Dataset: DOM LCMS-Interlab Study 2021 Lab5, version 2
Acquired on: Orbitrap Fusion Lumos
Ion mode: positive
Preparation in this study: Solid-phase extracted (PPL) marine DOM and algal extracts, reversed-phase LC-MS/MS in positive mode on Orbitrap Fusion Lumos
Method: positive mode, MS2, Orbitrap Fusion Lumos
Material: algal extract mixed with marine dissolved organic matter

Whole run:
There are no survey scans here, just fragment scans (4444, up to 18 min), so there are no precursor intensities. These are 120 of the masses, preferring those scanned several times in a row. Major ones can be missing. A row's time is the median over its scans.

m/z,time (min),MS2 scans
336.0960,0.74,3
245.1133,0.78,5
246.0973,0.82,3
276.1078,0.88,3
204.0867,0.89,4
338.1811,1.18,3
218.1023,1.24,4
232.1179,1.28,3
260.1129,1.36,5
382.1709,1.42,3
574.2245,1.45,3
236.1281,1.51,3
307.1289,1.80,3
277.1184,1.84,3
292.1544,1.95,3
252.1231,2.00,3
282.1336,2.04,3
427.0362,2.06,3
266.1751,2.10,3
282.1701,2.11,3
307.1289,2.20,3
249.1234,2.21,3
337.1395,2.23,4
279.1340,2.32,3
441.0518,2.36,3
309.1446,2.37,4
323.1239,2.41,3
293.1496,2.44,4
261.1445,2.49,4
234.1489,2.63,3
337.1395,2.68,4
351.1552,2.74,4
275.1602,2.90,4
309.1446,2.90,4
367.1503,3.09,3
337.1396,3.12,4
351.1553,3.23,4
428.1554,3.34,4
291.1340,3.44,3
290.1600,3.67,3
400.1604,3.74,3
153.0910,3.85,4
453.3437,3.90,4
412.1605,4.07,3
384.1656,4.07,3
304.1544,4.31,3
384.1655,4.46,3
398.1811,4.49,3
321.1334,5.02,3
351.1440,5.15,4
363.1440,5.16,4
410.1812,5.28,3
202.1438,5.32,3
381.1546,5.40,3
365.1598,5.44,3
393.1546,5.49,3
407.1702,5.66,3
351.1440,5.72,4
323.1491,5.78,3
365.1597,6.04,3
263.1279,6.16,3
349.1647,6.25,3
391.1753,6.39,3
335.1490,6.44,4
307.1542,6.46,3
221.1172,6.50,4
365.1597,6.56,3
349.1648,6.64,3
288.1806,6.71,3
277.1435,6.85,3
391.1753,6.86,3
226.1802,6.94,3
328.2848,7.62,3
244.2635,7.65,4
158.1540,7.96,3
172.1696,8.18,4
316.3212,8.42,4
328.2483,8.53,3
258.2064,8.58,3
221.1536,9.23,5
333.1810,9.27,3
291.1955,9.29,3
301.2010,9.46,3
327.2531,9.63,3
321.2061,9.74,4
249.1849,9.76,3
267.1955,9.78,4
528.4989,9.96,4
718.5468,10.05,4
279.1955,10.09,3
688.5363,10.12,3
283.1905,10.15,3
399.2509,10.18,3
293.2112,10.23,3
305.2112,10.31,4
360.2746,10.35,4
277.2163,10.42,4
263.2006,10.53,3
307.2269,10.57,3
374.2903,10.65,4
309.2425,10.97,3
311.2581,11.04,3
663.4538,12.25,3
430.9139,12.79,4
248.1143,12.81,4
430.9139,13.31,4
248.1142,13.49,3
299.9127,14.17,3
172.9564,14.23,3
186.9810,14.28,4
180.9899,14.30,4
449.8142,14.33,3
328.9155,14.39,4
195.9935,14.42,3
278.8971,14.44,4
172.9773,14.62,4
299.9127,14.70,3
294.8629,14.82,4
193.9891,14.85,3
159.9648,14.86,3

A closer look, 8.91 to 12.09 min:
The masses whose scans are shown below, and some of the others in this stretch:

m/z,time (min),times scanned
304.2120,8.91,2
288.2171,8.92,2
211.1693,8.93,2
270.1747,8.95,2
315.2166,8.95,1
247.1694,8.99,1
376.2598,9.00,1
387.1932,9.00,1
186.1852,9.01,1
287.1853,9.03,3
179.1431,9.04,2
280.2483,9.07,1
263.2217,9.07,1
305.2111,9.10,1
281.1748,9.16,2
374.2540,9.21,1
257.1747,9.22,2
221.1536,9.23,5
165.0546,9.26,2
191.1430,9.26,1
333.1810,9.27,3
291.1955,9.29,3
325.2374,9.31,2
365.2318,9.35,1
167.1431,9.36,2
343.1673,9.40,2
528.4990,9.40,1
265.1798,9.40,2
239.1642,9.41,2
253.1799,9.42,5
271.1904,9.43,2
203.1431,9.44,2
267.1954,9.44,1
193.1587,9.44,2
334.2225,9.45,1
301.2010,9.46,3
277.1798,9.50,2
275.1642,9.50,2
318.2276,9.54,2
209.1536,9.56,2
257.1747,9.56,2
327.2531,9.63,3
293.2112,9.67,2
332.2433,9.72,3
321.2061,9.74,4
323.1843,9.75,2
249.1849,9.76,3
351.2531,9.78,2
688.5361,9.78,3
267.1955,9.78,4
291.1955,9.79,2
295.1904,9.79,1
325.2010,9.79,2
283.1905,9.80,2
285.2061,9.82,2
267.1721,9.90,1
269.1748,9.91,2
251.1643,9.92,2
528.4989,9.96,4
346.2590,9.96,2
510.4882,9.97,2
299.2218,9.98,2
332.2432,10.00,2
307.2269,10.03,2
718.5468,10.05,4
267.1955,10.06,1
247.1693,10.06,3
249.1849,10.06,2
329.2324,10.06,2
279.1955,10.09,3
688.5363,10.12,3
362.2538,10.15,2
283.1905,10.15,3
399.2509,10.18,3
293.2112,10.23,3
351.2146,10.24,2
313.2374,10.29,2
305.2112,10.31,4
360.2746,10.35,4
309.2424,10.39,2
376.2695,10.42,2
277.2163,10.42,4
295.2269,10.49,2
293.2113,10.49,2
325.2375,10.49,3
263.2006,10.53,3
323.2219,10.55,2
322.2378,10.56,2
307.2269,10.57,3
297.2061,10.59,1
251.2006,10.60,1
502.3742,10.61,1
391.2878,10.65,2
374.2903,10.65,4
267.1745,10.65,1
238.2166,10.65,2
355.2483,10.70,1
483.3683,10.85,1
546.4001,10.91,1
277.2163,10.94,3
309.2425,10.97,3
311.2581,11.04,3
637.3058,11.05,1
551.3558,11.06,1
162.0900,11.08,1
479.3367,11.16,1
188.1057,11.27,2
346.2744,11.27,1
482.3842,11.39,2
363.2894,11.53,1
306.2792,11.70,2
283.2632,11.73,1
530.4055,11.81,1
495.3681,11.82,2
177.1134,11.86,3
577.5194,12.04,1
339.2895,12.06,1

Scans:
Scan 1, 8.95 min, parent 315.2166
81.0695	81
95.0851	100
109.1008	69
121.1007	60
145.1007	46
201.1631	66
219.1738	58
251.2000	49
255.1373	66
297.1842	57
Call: Likely formula C17H30O5 ([M+H]+, ion C17H31O5+).
Assigned peaks:
  81.0695: C6H9+
  95.0851: C7H11+
  109.1008: C8H13+
  121.1007: C9H13+ loss of C8H18O5
  145.1007: C11H13+
  201.1631: C15H21+
  219.1738: C15H23O+
  251.2000: C16H27O2+ loss of CH2O2 + H2O

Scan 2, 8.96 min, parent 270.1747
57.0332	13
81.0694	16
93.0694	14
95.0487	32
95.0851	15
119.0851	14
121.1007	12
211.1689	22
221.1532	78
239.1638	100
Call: Ion formula C12H24N5S+; adduct and structure open. A better scan would help confirm this. Some main peaks are unassigned, so the spectrum may be mixed.

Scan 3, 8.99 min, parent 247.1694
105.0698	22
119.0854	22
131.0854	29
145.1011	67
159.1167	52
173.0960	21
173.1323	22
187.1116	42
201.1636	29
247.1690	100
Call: Ion formula C16H23O2+; adduct and structure open.
Assigned peaks:
  105.0698: C8H9+ loss of C8H14O2
  119.0854: C9H11+ loss of C7H12O2
  131.0854: C10H11+ loss of C6H12O2
  145.1011: C11H13+ loss of C5H10O2
  159.1167: C12H15+ loss of C4H8O2
  173.0960: C12H13O+ loss of C4H10O
  173.1323: C13H17+ loss of C3H6O2
  187.1116: C13H15O+ loss of C3H8O
  201.1636: C15H21+ loss of CH2O2
  247.1690: C16H23O2+ precursor

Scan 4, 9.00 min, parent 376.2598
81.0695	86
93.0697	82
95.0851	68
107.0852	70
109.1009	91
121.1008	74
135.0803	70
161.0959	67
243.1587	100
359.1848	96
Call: Likely formula C21H33N3O3 ([M+H]+, ion C21H34N3O3+). A better scan would help confirm this.
Assigned peaks:
  81.0695: C6H9+
  93.0697: C7H9+
  95.0851: C7H11+
  107.0852: C8H11+
  109.1009: C8H13+
  121.1008: C9H13+
  135.0803: C9H11O+
  161.0959: C11H13O+
Candidates for C21H33N3O3 [M+H]+, with the chance of each:
  CC(C)(C)C(=O)Nc1cc(NC(=O)C(C)(C)C)cc(NC(=O)C(C)(C)C)c1: 15%
  something else: 85%

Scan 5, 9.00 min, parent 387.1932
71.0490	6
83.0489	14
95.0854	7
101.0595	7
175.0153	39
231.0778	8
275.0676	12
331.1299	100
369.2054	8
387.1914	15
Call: Precursor loses C4H8 to 331.1299. Low-mass fragments fit 101.0595 C5H9O2+, 95.0854 C7H11+, 83.0489 C5H7O+, 71.0490 C4H7O+. Ranked ion formulas (unconfirmed): C19H32O6P+, score 0.22.

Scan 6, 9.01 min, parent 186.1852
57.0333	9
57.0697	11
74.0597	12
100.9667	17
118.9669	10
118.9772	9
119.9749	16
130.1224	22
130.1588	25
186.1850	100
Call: Likely formula C11H23NO ([M+H]+, ion C11H24NO+).

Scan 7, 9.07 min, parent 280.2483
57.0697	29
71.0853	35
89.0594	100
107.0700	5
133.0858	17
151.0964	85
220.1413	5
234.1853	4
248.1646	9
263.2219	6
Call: [M+NH4]+ of C14H30O4; best candidate, uncertain: 2-[2-(2-octoxyethoxy)ethoxy]ethanol, CCCCCCCCOCCOCCOCCO. Likely class: Organooxygen compounds.
Assigned peaks:
  57.0697: C4H9+
  71.0853: C5H11+
  107.0700: C4H11O3+ loss of C10H23NO
  151.0964: C6H15O4+ loss of C8H19N
  263.2219: C14H31O4+ loss of NH3
Candidates for C14H30O4 [M+NH4]+, with the chance of each:
  2-[2-(2-octoxyethoxy)ethoxy]ethanol, CCCCCCCCOCCOCCOCCO: 58%
  2-[2-[2-(2-ethylhexoxy)ethoxy]ethoxy]ethanol, CCCCC(CC)COCCOCCOCCO: 3%
  something else: 39%

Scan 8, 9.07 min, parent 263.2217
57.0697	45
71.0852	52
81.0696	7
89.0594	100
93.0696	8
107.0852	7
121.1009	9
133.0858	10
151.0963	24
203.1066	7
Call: Elutes with scan 7, and together they fit one molecule, C14H30O4, as [M+NH4]+ there and [M+H]+ here. [M+H]+ of C14H30O4; a weak lead is 2-[2-(2-octoxyethoxy)ethoxy]ethanol, CCCCCCCCOCCOCCOCCO or something close to it. Likely class: Organooxygen compounds.
Assigned peaks:
  57.0697: C4H9+
  71.0852: C5H11+ loss of C9H20O4
  81.0696: C6H9+
  93.0696: C7H9+
  107.0852: C8H11+
  121.1009: C9H13+
  151.0963: C6H15O4+ loss of C8H16
Candidates for C14H30O4 [M+H]+, with the chance of each:
  2-[2-(2-octoxyethoxy)ethoxy]ethanol, CCCCCCCCOCCOCCOCCO: 37%
  something else: 63%

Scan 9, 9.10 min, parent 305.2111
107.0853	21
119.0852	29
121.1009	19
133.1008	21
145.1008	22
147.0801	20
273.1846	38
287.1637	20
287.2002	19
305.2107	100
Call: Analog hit: FA 18:3;O2 | [M+H-H2O]+ | delta +12.0000 | +C. Ion formula C19H29O3+. The scaffold is a hypothesis.
Assigned peaks:
  107.0853: C8H11+ loss of C11H18O3
  119.0852: C9H11+ loss of C10H18O3
  121.1009: C9H13+ loss of C10H16O3
  133.1008: C10H13+ loss of C9H16O3
  145.1008: C11H13+ loss of C8H16O3
  147.0801: C10H11O+ loss of C9H18O2
  287.2002: C19H27O2+ loss of H2O
  305.2107: C19H29O3+ precursor

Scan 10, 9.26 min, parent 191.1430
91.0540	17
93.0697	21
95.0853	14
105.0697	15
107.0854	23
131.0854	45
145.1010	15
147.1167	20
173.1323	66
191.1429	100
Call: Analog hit: b-Caryophyllene oxide | C=C1CCC2OC2(C)CCC2C1CC2(C)C | [M+H]+ | delta -30.0470 | -C2H6. Formula C13H18O, [M+H]+. The formula is firmer than the structure.
Assigned peaks:
  91.0540: C7H7+ loss of C6H12O
  93.0697: C7H9+ loss of C6H10O
  95.0853: C7H11+ loss of C6H8O
  105.0697: C8H9+ loss of C5H10O
  107.0854: C8H11+ loss of C5H8O
  131.0854: C10H11+ loss of C3H8O
  145.1010: C11H13+ loss of C2H6O
  147.1167: C11H15+ loss of C2H4O
  173.1323: C13H17+ loss of H2O
  191.1429: C13H19O+ precursor

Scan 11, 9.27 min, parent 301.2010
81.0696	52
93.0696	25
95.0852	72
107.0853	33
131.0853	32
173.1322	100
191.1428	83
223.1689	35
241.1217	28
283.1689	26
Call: Likely formula C16H28O5 ([M+H]+, ion C16H29O5+).
Assigned peaks:
  81.0696: C6H9+
  93.0696: C7H9+
  95.0852: C7H11+
  107.0853: C8H11+ loss of C8H18O5
  131.0853: C10H11+
  173.1322: C13H17+
  191.1428: C13H19O+
  223.1689: C14H23O2+ loss of C2H6O3

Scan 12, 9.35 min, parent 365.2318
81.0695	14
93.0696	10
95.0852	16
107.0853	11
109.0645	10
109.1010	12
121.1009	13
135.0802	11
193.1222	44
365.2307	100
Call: Tentative composition C21H33O5+.
Assigned peaks:
  81.0695: C6H9+
  93.0696: C7H9+
  95.0852: C7H11+
  107.0853: C8H11+
  109.0645: C7H9O+
  109.1010: C8H13+
  121.1009: C9H13+
  135.0802: C9H11O+
  193.1222: C12H17O2+ loss of C9H16O3
  365.2307: C21H33O5+ precursor

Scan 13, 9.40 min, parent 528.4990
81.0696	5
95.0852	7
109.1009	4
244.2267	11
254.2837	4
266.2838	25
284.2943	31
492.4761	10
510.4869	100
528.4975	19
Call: Ion formula C32H66NO4+; adduct and structure open. Likely class: Sphingolipids.
Assigned peaks:
  81.0696: C6H9+
  95.0852: C7H11+
  109.1009: C8H13+
  244.2267: C14H30NO2+
  266.2838: C18H36N+
  284.2943: C18H38NO+
  492.4761: C32H62NO2+ loss of 2 H2O
  510.4869: C32H64NO3+ loss of H2O
  528.4975: C32H66NO4+ precursor

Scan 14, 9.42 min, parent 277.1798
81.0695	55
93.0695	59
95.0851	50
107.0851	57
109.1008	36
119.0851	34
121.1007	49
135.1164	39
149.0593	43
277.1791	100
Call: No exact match. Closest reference: Walleminone, C=C1CC(O)C(O)C(C)C(=O)CC2C1CC2(C)C ([M+H-H2O]+ 235.1693), shifted by +42.0106 (+C2H2O). That gives C17H25O3+. The link is tentative.
Assigned peaks:
  81.0695: C6H9+ loss of C11H16O3
  93.0695: C7H9+ loss of C10H16O3
  95.0851: C7H11+ loss of C10H14O3
  107.0851: C8H11+ loss of C9H14O3
  109.1008: C8H13+ loss of C9H12O3
  119.0851: C9H11+ loss of C8H14O3
  121.1007: C9H13+ loss of C8H12O3
  135.1164: C10H15+ loss of C7H10O3
  277.1791: C17H25O3+ precursor

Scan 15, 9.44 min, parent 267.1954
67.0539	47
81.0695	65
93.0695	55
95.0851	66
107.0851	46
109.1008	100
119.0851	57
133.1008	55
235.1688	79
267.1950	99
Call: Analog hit: b-Caryophyllene oxide | C=C1CCC2OC2(C)CCC2C1CC2(C)C | [M+H]+ | delta +46.0055 | +CH2O2. Likely C16H26O3, observed as [M+H]+. The scaffold is a hypothesis.
Assigned peaks:
  67.0539: C5H7+
  81.0695: C6H9+ loss of C10H18O3
  93.0695: C7H9+ loss of C9H18O3
  95.0851: C7H11+ loss of C9H16O3
  107.0851: C8H11+ loss of C8H16O3
  109.1008: C8H13+ loss of C8H14O3
  119.0851: C9H11+ loss of C7H16O3
  133.1008: C10H13+ loss of C6H14O3
  267.1950: C16H27O3+ precursor

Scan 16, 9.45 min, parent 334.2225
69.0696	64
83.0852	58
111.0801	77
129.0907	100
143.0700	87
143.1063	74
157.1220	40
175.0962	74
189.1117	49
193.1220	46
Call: Likely formula C16H28O6 ([M+NH4]+, ion C16H32NO6+).
Assigned peaks:
  69.0696: C5H9+
  83.0852: C6H11+
  111.0801: C7H11O+
  129.0907: C7H13O2+
  143.0700: C7H11O3+ loss of C9H21NO3
  143.1063: C8H15O2+ loss of C8H17NO4
  157.1220: C9H17O2+ loss of C7H15NO4
  175.0962: C8H15O4+ loss of C8H17NO2
  189.1117: C9H17O4+ loss of C7H15NO2

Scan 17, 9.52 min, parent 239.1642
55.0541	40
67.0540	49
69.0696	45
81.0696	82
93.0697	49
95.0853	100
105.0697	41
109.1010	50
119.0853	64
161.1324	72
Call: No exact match. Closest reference: FA 13:1;O2 ([M+H-H2O]+ 227.1642), shifted by +12.0000 (+C). That gives C14H23O3+. The scaffold is a hypothesis.
Assigned peaks:
  55.0541: C4H7+ loss of C10H16O3
  67.0540: C5H7+ loss of C9H16O3
  69.0696: C5H9+ loss of C9H14O3
  81.0696: C6H9+ loss of C8H14O3
  93.0697: C7H9+ loss of C7H14O3
  95.0853: C7H11+ loss of C7H12O3
  105.0697: C8H9+ loss of C6H14O3
  109.1010: C8H13+ loss of C6H10O3
  119.0853: C9H11+ loss of C5H12O3

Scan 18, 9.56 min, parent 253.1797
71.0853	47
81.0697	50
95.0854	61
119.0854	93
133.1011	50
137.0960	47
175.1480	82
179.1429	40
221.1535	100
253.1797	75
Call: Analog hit: Methyl jasmonate | CCC=CCC1C(=O)CCC1CC(=O)OC | [M+H]+ | delta +28.0313 | +C2H4. Formula C15H24O3, [M+H]+. Treat the relationship as a lead only.
Assigned peaks:
  81.0697: C6H9+ loss of C9H16O3
  95.0854: C7H11+ loss of C8H14O3
  119.0854: C9H11+ loss of C6H14O3
  133.1011: C10H13+ loss of C5H12O3
  137.0960: C9H13O+ loss of C6H12O2
  175.1480: C13H19+ loss of C2H6O3
  179.1429: C12H19O+ loss of C3H6O2
  221.1535: C14H21O2+ loss of CH4O
  253.1797: C15H25O3+ precursor

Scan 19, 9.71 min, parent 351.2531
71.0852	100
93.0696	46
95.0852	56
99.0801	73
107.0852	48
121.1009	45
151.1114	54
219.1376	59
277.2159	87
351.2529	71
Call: Ion formula C21H35O4+; adduct and structure open.
Assigned peaks:
  71.0852: C5H11+
  93.0696: C7H9+
  95.0852: C7H11+
  99.0801: C6H11O+
  107.0852: C8H11+
  121.1009: C9H13+
  151.1114: C10H15O+
  219.1376: C14H19O2+ loss of C7H16O2
  277.2159: C18H29O2+ loss of C3H6O2
  351.2529: C21H35O4+ precursor

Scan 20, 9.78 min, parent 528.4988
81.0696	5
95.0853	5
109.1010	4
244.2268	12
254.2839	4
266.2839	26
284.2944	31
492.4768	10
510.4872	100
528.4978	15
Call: Ion formula C32H66NO4+; adduct and structure open. Likely class: Sphingolipids.
Assigned peaks:
  81.0696: C6H9+
  95.0853: C7H11+
  244.2268: C14H30NO2+
  266.2839: C18H36N+
  284.2944: C18H38NO+
  492.4768: C32H62NO2+ loss of 2 H2O
  510.4872: C32H64NO3+ loss of H2O
  528.4978: C32H66NO4+ precursor

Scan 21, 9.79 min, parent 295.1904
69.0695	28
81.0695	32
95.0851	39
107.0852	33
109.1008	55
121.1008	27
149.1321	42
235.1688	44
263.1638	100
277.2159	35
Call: Likely formula C17H26O4 ([M+H]+, ion C17H27O4+).
Assigned peaks:
  69.0695: C5H9+
  81.0695: C6H9+
  95.0851: C7H11+
  107.0852: C8H11+ loss of C9H16O4
  109.1008: C8H13+ loss of C9H14O4
  121.1008: C9H13+ loss of C8H14O4
  149.1321: C11H17+ loss of C6H10O4
  235.1688: C15H23O2+ loss of C2H4O2
  263.1638: C16H23O3+ loss of CH4O

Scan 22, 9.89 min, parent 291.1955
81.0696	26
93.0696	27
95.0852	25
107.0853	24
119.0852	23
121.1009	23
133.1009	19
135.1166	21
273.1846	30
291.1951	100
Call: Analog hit: Normethandrone | CC1(O)CCC2C3CCC4=CC(=O)CCC4C3CCC21C | [M+H]+ | delta +1.9793 | +O -CH2. Formula C18H26O3, [M+H]+. The link is tentative.
Assigned peaks:
  81.0696: C6H9+
  93.0696: C7H9+ loss of C11H18O3
  95.0852: C7H11+ loss of C11H16O3
  107.0853: C8H11+ loss of C10H16O3
  119.0852: C9H11+ loss of C9H16O3
  121.1009: C9H13+ loss of C9H14O3
  133.1009: C10H13+ loss of C8H14O3
  135.1166: C10H15+ loss of C8H12O3
  273.1846: C18H25O2+ loss of H2O
  291.1951: C18H27O3+ precursor

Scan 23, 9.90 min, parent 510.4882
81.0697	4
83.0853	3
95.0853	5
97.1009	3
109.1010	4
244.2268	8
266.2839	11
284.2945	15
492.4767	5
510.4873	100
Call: Ion formula C32H64NO3+; adduct and structure open. Likely class: Sphingolipids.
Assigned peaks:
  81.0697: C6H9+
  83.0853: C6H11+
  95.0853: C7H11+
  97.1009: C7H13+
  109.1010: C8H13+
  244.2268: C14H30NO2+
  266.2839: C18H36N+
  284.2945: C18H38NO+
  492.4767: C32H62NO2+ loss of H2O
  510.4873: C32H64NO3+ precursor

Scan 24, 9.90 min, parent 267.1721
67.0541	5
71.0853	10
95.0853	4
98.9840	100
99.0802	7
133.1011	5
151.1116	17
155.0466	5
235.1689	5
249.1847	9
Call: Likely formula C12H27O4P ([M+H]+, ion C12H28O4P+).
Assigned peaks:
  67.0541: C5H7+
  71.0853: C5H11+ loss of C7H17O4P
  95.0853: C7H11+
  98.9840: H4O4P+ loss of C12H24
  99.0802: C6H11O+
  133.1011: C10H13+
  151.1116: C10H15O+
  155.0466: C4H12O4P+ loss of C8H16

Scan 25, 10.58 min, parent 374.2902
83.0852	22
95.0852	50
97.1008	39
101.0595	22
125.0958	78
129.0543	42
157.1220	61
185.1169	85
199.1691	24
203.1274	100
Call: Tentative composition C20H40NO5+.
Assigned peaks:
  83.0852: C6H11+
  95.0852: C7H11+
  97.1008: C7H13+
  101.0595: C5H9O2+
  125.0958: C8H13O+
  129.0543: C6H9O3+
  157.1220: C9H17O2+
  185.1169: C10H17O3+ loss of C10H23NO2
  199.1691: C12H23O2+ loss of C8H17NO3
  203.1274: C10H19O4+ loss of C10H21NO

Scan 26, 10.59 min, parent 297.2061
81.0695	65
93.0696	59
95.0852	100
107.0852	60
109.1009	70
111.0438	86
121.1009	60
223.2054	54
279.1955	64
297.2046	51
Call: Ion formula C17H29O4+; adduct and structure open.
Assigned peaks:
  81.0695: C6H9+
  93.0696: C7H9+
  95.0852: C7H11+
  107.0852: C8H11+ loss of C9H18O4
  109.1009: C8H13+ loss of C9H16O4
  111.0438: C6H7O2+ loss of C11H22O2
  121.1009: C9H13+ loss of C8H16O4
  223.2054: C15H27O+ loss of C2H2O3
  279.1955: C17H27O3+ loss of H2O
  297.2046: C17H29O4+ precursor

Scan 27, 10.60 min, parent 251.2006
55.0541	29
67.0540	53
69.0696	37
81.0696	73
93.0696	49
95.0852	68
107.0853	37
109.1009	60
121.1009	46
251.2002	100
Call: Ion formula C16H27O2+; adduct and structure open.
Assigned peaks:
  55.0541: C4H7+ loss of C12H20O2
  67.0540: C5H7+ loss of C11H20O2
  69.0696: C5H9+ loss of C11H18O2
  81.0696: C6H9+ loss of C10H18O2
  93.0696: C7H9+ loss of C9H18O2
  95.0852: C7H11+ loss of C9H16O2
  107.0853: C8H11+ loss of C8H16O2
  109.1009: C8H13+ loss of C8H14O2
  121.1009: C9H13+ loss of C7H14O2
  251.2002: C16H27O2+ precursor

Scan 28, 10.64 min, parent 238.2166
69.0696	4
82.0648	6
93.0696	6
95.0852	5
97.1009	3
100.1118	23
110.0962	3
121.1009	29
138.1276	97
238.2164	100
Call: Likely formula C15H27NO ([M+H]+, ion C15H28NO+).
Assigned peaks:
  69.0696: C5H9+ loss of C10H19NO
  82.0648: C5H8N+ loss of C10H20O
  93.0696: C7H9+ loss of C8H19NO
  95.0852: C7H11+ loss of C8H17NO
  100.1118: C6H14N+ loss of C9H14O
  121.1009: C9H13+ loss of C6H15NO
  138.1276: C9H16N+ loss of C6H12O
  238.2164: C15H28NO+ precursor

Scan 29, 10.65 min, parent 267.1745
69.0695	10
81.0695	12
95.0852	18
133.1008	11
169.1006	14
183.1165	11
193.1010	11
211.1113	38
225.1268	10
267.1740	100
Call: Ion formula C19H23O+; adduct and structure open.
Assigned peaks:
  69.0695: C5H9+ loss of C14H14O
  81.0695: C6H9+ loss of C13H14O
  95.0852: C7H11+ loss of C12H12O
  133.1008: C10H13+ loss of C9H10O
  169.1006: C13H13+ loss of C6H10O
  183.1165: C14H15+ loss of C5H8O
  193.1010: C15H13+ loss of C4H10O
  211.1113: C15H15O+ loss of C4H8
  225.1268: C16H17O+ loss of C3H6
  267.1740: C19H23O+ precursor

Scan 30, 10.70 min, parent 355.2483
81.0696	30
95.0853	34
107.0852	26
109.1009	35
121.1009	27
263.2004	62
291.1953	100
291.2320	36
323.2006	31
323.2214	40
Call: Likely formula C20H34O5 ([M+H]+, ion C20H35O5+).
Assigned peaks:
  81.0696: C6H9+
  95.0853: C7H11+
  107.0852: C8H11+
  109.1009: C8H13+
  121.1009: C9H13+
  263.2004: C17H27O2+ loss of C3H8O3
  291.1953: C18H27O3+
  291.2320: C19H31O2+ loss of CH2O2 + H2O
  323.2214: C19H31O4+ loss of CH4O

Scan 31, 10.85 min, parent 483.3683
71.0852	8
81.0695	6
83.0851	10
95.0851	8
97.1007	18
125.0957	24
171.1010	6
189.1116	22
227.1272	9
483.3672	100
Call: Formula only (level 4): ion C28H51O6+; adduct uncertain.
Assigned peaks:
  71.0852: C5H11+
  81.0695: C6H9+
  83.0851: C6H11+
  95.0851: C7H11+
  97.1007: C7H13+
  125.0957: C8H13O+
  171.1010: C9H15O3+
  189.1116: C9H17O4+
  227.1272: C12H19O4+
  483.3672: C28H51O6+ precursor

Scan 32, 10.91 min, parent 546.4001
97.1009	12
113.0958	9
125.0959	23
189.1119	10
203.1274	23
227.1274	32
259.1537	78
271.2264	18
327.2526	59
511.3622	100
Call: Likely formula C29H52O8 ([M+NH4]+, ion C29H56NO8+).
Assigned peaks:
  97.1009: C7H13+
  113.0958: C7H13O+
  125.0959: C8H13O+
  189.1119: C9H17O4+
  203.1274: C10H19O4+
  227.1274: C12H19O4+
  259.1537: C13H23O5+
  271.2264: C16H31O3+
  327.2526: C19H35O4+
  511.3622: C29H51O7+ loss of H2O + NH3

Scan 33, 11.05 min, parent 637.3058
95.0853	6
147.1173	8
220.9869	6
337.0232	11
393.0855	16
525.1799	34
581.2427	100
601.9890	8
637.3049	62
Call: Precursor loses C4H8 to 581.2427. Low-mass fragments fit 95.0853 C7H11+.

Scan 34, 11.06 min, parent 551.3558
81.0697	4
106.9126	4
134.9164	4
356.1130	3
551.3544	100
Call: Ion formula C29H52NaO8+; adduct and structure open. This ion alone may not settle the call.

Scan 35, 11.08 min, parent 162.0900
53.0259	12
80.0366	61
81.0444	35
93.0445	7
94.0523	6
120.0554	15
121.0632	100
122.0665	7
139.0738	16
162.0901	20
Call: Low-mass fragments fit 120.0554 C6H6N3+, 93.0445 C5H5N2+.

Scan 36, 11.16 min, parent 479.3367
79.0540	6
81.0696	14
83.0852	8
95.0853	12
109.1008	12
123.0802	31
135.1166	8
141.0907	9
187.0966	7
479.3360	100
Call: Ion formula C28H47O6+; adduct and structure open.
Assigned peaks:
  79.0540: C6H7+
  81.0696: C6H9+
  83.0852: C6H11+
  95.0853: C7H11+
  109.1008: C8H13+
  123.0802: C8H11O+
  135.1166: C10H15+
  141.0907: C8H13O2+
  187.0966: C9H15O4+
  479.3360: C28H47O6+ precursor

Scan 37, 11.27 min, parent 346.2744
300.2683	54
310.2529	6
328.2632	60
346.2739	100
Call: Ion formula C22H36NO2+; adduct and structure open.
Assigned peaks:
  300.2683: C21H34N+ loss of CH2O2
  310.2529: C22H32N+ loss of 2 H2O
  328.2632: C22H34NO+ loss of H2O
  346.2739: C22H36NO2+ precursor

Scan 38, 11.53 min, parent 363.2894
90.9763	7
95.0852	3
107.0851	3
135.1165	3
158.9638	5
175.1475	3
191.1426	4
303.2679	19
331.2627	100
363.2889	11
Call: Ion formula C23H39O3+; adduct and structure open.
Assigned peaks:
  303.2679: C21H35O+ loss of C2H4O2
  331.2627: C22H35O2+ loss of CH4O
  363.2889: C23H39O3+ precursor

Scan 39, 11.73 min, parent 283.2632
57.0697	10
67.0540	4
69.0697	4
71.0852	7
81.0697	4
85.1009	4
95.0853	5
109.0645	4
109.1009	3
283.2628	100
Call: Ion formula C18H35O2+; adduct and structure open.
Assigned peaks:
  57.0697: C4H9+
  67.0540: C5H7+
  69.0697: C5H9+
  71.0852: C5H11+
  81.0697: C6H9+
  85.1009: C6H13+ loss of C12H22O2
  95.0853: C7H11+ loss of C11H24O2
  109.0645: C7H9O+
  109.1009: C8H13+ loss of C10H22O2
  283.2628: C18H35O2+ precursor
Candidates for C18H36O3 [M+H-H2O]+, with the chance of each:
  2-Hydroxyethyl palmitate, CCCCCCCCCCCCCCCC(=O)OCCO: 28%
  something else: 72%

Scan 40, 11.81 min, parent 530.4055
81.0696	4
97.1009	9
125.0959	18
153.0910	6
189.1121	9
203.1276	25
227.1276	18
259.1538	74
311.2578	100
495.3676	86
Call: Likely formula C29H52O7 ([M+NH4]+, ion C29H56NO7+). Likely class: Glycerolipids.
Assigned peaks:
  81.0696: C6H9+
  97.1009: C7H13+
  125.0959: C8H13O+
  153.0910: C9H13O2+
  189.1121: C9H17O4+
  203.1276: C10H19O4+
  227.1276: C12H19O4+
  259.1538: C13H23O5+
  311.2578: C19H35O3+
  495.3676: C29H51O6+ loss of H2O + NH3

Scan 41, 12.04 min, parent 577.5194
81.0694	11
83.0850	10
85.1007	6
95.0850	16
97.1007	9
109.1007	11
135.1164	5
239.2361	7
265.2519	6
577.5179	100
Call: Ion formula C37H69O4+; adduct and structure open. Likely class: Glycerolipids.
Assigned peaks:
  81.0694: C6H9+
  83.0850: C6H11+
  85.1007: C6H13+
  95.0850: C7H11+
  97.1007: C7H13+
  109.1007: C8H13+
  135.1164: C10H15+
  239.2361: C16H31O+
  265.2519: C18H33O+
  577.5179: C37H69O4+ precursor

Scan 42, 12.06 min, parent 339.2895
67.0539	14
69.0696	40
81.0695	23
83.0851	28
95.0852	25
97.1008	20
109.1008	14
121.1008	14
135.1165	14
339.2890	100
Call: Ion formula C21H39O3+; adduct and structure open. Likely class: Glycerolipids.
Assigned peaks:
  67.0539: C5H7+
  69.0696: C5H9+
  81.0695: C6H9+
  83.0851: C6H11+
  95.0852: C7H11+
  97.1008: C7H13+
  109.1008: C8H13+
  121.1008: C9H13+
  135.1165: C10H15+
  339.2890: C21H39O3+ precursor

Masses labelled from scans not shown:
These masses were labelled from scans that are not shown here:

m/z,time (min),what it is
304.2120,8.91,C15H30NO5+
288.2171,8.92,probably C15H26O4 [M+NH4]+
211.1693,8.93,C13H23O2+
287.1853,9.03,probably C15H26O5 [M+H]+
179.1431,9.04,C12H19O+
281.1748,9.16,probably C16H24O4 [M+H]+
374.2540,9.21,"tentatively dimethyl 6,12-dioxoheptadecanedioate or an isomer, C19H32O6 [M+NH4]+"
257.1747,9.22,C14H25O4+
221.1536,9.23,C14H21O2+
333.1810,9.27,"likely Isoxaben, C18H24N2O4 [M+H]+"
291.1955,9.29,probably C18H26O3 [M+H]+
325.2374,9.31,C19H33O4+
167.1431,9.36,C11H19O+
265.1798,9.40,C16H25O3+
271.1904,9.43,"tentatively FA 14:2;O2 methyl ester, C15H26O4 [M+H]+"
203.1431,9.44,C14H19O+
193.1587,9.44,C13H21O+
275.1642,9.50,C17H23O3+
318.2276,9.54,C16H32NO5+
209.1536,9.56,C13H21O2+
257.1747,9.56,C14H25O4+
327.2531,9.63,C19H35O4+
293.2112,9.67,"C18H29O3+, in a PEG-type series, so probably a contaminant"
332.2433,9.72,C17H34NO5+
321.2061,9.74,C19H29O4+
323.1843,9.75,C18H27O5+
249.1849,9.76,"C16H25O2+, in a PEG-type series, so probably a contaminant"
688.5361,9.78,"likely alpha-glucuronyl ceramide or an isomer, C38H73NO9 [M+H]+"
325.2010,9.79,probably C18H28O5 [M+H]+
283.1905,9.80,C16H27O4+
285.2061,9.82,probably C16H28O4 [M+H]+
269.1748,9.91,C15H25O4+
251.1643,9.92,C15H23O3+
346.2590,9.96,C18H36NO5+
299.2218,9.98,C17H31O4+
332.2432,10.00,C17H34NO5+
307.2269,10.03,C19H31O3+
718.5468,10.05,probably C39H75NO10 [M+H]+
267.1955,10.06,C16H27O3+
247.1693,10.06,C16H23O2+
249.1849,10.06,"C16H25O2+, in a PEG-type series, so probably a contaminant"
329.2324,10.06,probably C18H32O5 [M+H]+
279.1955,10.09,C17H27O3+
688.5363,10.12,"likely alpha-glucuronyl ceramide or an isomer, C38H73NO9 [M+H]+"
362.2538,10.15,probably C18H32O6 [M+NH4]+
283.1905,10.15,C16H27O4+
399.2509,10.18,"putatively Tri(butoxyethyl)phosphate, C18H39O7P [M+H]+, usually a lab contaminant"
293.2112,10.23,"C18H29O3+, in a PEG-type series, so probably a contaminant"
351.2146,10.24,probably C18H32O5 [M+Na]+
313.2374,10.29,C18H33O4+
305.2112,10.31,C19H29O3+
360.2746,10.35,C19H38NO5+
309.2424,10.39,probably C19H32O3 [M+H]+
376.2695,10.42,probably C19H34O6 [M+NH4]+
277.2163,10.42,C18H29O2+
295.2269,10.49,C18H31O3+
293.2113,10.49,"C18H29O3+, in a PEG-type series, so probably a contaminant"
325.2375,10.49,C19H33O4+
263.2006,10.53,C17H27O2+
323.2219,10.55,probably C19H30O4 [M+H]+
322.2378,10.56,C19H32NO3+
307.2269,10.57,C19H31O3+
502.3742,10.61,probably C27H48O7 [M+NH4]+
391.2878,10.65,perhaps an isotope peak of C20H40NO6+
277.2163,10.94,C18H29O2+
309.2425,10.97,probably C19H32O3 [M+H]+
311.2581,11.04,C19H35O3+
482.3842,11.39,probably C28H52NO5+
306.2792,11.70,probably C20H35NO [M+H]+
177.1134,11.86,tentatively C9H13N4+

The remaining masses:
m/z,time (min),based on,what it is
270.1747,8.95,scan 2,probably C12H24N5S+ (the spectrum may be mixed)
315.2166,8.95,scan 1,probably C17H30O5 [M+H]+
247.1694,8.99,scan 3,C16H23O2+
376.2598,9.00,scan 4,probably C21H33N3O3 [M+H]+
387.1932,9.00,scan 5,no label
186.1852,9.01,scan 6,probably C11H23NO [M+H]+
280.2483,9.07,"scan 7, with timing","probably [M+NH4]+ of the molecule that gives 263.2217 (tentatively 2-[2-(2-octoxyethoxy)ethoxy]ethanol or an isomer), usually a lab contaminant"
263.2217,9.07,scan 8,"tentatively 2-[2-(2-octoxyethoxy)ethoxy]ethanol or an isomer, C14H30O4 [M+H]+, usually a lab contaminant"
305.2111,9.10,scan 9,C19H29O3+
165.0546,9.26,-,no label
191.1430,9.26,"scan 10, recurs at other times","probably C13H18O [M+H]+ (perhaps background, or a peak's tail)"
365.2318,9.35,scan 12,tentatively C21H33O5+
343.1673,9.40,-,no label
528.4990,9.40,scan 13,C32H66NO4+
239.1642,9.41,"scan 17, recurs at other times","C14H23O3+ (perhaps background, or a peak's tail)"
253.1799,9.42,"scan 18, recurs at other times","probably C15H24O3 [M+H]+ (perhaps background, or a peak's tail)"
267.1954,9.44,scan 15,probably C16H26O3 [M+H]+
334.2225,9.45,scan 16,probably C16H28O6 [M+NH4]+
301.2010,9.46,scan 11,probably C16H28O5 [M+H]+
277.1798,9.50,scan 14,C17H25O3+
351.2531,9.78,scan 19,C21H35O4+
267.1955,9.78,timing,probably [M+H-H2O]+ of the molecule that gives 285.2061 (C16H28O4)
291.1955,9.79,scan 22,probably C18H26O3 [M+H]+
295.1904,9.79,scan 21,probably C17H26O4 [M+H]+
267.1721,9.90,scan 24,probably C12H27O4P [M+H]+
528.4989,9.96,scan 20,C32H66NO4+
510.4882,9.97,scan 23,C32H64NO3+
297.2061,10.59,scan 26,C17H29O4+
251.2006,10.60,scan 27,C16H27O2+
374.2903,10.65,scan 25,tentatively C20H40NO5+
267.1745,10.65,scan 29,C19H23O+
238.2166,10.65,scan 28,probably C15H27NO [M+H]+
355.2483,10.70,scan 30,probably C20H34O5 [M+H]+
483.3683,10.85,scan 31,C28H51O6+
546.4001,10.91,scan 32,probably C29H52O8 [M+NH4]+
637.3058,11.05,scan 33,no label
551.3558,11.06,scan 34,probably C29H52NaO8+
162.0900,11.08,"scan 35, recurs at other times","no label (perhaps background, or a peak's tail)"
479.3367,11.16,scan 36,C28H47O6+
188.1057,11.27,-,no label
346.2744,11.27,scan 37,C22H36NO2+
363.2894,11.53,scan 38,C23H39O3+
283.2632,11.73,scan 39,C18H35O2+
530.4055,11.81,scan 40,probably C29H52O7 [M+NH4]+
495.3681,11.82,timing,probably [M+H-H2O]+ of the molecule that gives 530.4055 (C29H52O7)
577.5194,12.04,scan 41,C37H69O4+
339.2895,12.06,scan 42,C21H39O3+

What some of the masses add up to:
- At 9.07 min, 2 masses probably come from one molecule, tentatively 2-[2-(2-octoxyethoxy)ethoxy]ethanol or an isomer (C14H30O4), usually a lab contaminant: 263.2217 [M+H]+ and 280.2483 [M+NH4]+.
- At 9.82 min, 2 masses probably come from one molecule, C16H28O4: 285.2061 [M+H]+ and 267.1955 [M+H-H2O]+.
- At 11.81 min, 2 masses probably come from one molecule, C29H52O7: 530.4055 [M+NH4]+ and 495.3681 [M+H-H2O]+.